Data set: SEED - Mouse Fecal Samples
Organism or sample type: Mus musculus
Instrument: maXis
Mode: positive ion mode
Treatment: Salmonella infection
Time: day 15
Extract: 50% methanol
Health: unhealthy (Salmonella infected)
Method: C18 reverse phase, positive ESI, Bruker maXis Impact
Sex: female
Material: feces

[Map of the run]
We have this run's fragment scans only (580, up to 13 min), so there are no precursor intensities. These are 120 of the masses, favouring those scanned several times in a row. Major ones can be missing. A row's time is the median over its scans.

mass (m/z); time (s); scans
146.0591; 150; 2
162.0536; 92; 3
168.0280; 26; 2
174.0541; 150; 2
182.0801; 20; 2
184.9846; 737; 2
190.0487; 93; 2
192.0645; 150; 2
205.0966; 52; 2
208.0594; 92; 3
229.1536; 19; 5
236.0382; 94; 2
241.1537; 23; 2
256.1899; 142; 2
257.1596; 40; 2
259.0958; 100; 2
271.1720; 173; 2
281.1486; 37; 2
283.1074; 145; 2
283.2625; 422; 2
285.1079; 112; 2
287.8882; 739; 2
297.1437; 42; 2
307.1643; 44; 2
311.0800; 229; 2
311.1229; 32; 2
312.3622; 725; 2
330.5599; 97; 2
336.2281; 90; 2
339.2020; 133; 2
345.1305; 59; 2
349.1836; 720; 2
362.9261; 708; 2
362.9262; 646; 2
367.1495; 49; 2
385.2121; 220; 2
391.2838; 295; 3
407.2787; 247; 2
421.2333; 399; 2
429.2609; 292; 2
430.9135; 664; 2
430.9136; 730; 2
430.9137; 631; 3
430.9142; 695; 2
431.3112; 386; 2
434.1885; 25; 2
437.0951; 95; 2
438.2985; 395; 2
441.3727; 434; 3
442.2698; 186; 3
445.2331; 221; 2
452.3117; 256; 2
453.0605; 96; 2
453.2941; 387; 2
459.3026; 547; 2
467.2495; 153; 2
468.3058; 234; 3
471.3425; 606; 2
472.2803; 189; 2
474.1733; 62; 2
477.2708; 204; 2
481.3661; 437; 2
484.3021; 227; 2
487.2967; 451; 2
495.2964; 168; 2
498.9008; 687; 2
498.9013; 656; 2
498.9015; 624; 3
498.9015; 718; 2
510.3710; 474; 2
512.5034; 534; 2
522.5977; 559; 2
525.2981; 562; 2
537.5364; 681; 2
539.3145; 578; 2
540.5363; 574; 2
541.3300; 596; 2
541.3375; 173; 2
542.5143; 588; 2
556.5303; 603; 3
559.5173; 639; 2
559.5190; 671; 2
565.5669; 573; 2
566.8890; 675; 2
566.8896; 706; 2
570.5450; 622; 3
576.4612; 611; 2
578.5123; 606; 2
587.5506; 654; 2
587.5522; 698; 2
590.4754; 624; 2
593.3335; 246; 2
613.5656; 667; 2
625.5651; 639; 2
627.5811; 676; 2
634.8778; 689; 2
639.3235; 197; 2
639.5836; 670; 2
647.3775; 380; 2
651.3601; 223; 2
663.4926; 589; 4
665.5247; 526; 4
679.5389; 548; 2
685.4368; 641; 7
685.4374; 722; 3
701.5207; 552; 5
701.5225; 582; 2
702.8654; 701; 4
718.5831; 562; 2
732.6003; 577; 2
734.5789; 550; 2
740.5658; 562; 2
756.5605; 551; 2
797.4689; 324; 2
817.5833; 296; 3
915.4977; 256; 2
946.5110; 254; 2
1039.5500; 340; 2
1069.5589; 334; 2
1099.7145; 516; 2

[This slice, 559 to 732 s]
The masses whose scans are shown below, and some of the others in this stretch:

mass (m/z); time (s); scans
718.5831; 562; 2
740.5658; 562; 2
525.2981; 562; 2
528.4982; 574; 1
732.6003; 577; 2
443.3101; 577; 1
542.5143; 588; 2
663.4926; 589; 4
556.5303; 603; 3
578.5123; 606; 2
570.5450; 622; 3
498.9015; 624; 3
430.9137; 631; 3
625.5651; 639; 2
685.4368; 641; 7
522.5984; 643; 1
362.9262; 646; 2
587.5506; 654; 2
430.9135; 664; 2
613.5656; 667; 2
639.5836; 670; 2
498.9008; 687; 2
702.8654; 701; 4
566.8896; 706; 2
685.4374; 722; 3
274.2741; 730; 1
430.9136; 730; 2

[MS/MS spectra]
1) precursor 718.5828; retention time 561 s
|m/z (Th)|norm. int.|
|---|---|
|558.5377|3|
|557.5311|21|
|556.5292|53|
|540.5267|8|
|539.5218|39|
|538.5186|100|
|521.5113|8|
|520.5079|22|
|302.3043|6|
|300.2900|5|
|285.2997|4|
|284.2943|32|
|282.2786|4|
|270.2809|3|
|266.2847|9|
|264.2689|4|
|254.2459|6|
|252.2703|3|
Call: Probably HexCer 34:0;O3, C40H79NO9, as [M+H]+. Confidence 0.76.
Fragment ions: 254.2459 C16H32NO+; 284.2943 C18H38NO+; 302.3043 C18H40NO2+; 520.5079 C34H66NO2+ (loss of C6H14O7); 538.5186 C34H68NO3+ (loss of C6H12O6); 556.5292 C34H70NO4+ (loss of C6H10O5)

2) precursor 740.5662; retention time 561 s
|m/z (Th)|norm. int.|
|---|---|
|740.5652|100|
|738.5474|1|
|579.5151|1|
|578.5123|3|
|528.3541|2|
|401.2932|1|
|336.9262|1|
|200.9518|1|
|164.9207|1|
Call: Elutes with scan 1, and together they fit one molecule, C40H79NO9, as [M+H]+ there and [M+Na]+ here. So this ion is probably C40H79NNaO9+.

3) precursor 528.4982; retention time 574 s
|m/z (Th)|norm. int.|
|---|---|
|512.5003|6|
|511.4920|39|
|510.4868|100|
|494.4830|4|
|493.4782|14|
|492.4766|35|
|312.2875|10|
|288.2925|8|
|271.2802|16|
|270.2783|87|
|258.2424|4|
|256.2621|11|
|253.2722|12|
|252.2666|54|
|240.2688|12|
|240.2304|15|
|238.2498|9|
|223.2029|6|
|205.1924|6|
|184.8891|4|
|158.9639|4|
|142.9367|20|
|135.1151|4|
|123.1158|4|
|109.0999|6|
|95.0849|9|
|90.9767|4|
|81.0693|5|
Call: Ion C32H66NO4+, likely [M+H]+ of C32H65NO4; structure open. Confidence 0.95. Likely class: Sphingolipids.
Fragment ions: 81.0693 C6H9+; 95.0849 C7H11+; 109.0999 C8H13+; 135.1151 C10H15+; 205.1924 C15H25+; 223.2029 C15H27O+; 238.2498 C16H32N+; 240.2304 C15H30NO+; 252.2666 C17H34N+; 256.2621 C16H34NO+; 258.2424 C15H32NO2+; 270.2783 C17H36NO+; 312.2875 C19H38NO2+; 492.4766 C32H62NO2+ (loss of 2 H2O); 510.4868 C32H64NO3+ (loss of H2O)

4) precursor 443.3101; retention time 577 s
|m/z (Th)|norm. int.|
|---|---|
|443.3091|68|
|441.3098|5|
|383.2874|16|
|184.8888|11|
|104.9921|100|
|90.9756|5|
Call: Neutral losses: C2H4O2 to 383.2874. Ranked ion formulas (unconfirmed): C23H43N2O6+, score 0.14. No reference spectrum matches.

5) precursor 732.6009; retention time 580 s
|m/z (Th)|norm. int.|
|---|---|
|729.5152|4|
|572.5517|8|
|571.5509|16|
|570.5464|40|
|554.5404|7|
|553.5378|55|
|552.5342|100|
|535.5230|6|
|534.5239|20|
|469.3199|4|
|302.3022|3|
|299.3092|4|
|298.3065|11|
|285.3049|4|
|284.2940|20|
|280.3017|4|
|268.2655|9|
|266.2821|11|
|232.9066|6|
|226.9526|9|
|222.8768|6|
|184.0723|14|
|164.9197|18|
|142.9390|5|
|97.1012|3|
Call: Ion C41H82NO9+, likely [M+H]+ of C41H81NO9; structure open. Confidence 0.97. Likely class: Sphingolipids.
Fragment ions: 266.2821 C18H36N+; 284.2940 C18H38NO+; 298.3065 C19H40NO+; 534.5239 C35H68NO2+ (loss of C6H14O7); 535.5230 C39H67+; 552.5342 C35H70NO3+ (loss of C6H12O6)

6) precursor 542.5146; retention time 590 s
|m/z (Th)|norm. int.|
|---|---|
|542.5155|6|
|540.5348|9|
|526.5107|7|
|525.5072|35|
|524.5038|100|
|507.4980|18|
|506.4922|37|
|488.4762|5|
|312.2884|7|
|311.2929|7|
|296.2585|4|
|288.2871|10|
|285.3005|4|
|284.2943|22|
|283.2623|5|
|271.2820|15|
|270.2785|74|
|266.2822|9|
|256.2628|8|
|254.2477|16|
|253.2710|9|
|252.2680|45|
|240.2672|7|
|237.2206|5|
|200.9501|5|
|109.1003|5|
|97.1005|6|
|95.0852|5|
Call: Ion C33H68NO4+, likely [M+H]+ of C33H67NO4; structure open. Confidence 0.96. Likely class: Sphingolipids.
Fragment ions: 95.0852 C7H11+; 97.1005 C7H13+; 109.1003 C8H13+; 237.2206 C16H29O+; 240.2672 C16H34N+; 252.2680 C17H34N+; 254.2477 C16H32NO+; 256.2628 C16H34NO+; 266.2822 C18H36N+; 270.2785 C17H36NO+; 283.2623 C18H35O2+; 284.2943 C18H38NO+; 288.2871 C17H38NO2+; 296.2585 C18H34NO2+; 311.2929 C20H39O2+; 312.2884 C19H38NO2+; 488.4762 C33H62NO+ (loss of 3 H2O); 506.4922 C33H64NO2+ (loss of 2 H2O); 524.5038 C33H66NO3+ (loss of H2O); 542.5155 C33H68NO4+ (precursor)

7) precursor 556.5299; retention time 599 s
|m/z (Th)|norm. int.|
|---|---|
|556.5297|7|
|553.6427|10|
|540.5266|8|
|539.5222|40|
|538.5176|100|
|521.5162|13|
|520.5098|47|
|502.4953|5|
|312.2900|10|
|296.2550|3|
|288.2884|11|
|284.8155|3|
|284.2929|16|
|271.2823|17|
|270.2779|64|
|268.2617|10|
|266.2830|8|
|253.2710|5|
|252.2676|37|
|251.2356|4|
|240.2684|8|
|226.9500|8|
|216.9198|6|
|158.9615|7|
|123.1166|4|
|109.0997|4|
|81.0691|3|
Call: Ion C34H70NO4+, likely [M+H]+ of C34H69NO4; structure open. Confidence 0.98. Likely class: Sphingolipids.
Fragment ions: 240.2684 C16H34N+; 252.2676 C17H34N+; 266.2830 C18H36N+; 268.2617 C17H34NO+; 270.2779 C17H36NO+; 284.2929 C18H38NO+; 288.2884 C17H38NO2+; 502.4953 C34H64NO+ (loss of 3 H2O); 538.5176 C34H68NO3+ (loss of H2O); 556.5297 C34H70NO4+ (precursor)

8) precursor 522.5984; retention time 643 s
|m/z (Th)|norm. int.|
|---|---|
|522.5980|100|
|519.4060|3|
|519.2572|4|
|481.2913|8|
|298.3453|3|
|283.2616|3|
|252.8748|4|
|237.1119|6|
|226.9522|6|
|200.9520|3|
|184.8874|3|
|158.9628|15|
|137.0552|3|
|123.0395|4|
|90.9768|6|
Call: Likely inorganic or metal-containing ion. Confidence 0.80.

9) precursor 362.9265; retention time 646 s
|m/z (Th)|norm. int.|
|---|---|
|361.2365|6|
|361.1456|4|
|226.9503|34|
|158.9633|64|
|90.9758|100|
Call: Likely salt cluster ion. Confidence 0.80.

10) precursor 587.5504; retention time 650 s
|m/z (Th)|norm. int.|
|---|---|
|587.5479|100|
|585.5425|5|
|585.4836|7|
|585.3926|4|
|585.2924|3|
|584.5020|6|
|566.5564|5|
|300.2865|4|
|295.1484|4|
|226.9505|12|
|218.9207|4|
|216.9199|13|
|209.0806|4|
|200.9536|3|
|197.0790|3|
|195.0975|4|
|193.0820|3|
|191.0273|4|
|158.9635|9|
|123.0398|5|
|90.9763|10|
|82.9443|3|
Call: Likely inorganic or metal-containing ion. A better scan would help confirm this. Confidence 0.78.

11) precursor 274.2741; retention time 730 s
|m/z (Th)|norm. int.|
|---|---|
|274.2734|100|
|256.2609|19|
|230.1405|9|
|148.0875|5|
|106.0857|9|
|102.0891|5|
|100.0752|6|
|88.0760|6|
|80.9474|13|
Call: Ion formula C16H36NO2+; adduct and structure open. Confidence 1.00.
Fragment ions: 88.0760 C4H10NO+ (loss of C12H26O); 100.0752 C5H10NO+; 106.0857 C4H12NO2+ (loss of C12H24); 256.2609 C16H34NO+ (loss of H2O); 274.2734 C16H36NO2+ (precursor)

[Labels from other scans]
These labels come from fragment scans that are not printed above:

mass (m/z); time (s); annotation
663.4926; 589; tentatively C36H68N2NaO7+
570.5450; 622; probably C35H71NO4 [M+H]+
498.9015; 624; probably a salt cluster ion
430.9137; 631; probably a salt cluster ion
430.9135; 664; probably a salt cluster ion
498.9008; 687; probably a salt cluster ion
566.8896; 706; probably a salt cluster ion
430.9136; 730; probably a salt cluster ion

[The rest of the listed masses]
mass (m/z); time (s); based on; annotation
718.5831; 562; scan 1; likely HexCer 34:0;O3, C40H79NO9 [M+H]+
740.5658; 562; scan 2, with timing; probably [M+Na]+ of the molecule that gives 718.5831 (likely HexCer 34:0;O3)
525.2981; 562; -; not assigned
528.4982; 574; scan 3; probably C32H65NO4 [M+H]+
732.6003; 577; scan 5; probably C41H81NO9 [M+H]+
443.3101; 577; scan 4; not assigned
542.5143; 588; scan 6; probably C33H67NO4 [M+H]+
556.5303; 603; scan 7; probably C34H69NO4 [M+H]+
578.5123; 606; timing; probably [M+Na]+ of the molecule that gives 556.5303 (C34H69NO4)
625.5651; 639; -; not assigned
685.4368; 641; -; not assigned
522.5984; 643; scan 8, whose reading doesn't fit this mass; not assigned
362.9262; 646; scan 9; probably a salt cluster ion
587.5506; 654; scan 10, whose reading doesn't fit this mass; not assigned
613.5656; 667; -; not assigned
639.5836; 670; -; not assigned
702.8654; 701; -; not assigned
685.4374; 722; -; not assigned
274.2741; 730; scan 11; C16H36NO2+

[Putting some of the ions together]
- At 562 s, 2 masses probably come from one molecule, likely HexCer 34:0;O3 (C40H79NO9): 718.5831 [M+H]+ and 740.5658 [M+Na]+.
- At 603 s, 2 masses probably come from one molecule, C34H69NO4: 556.5303 [M+H]+ and 578.5123 [M+Na]+.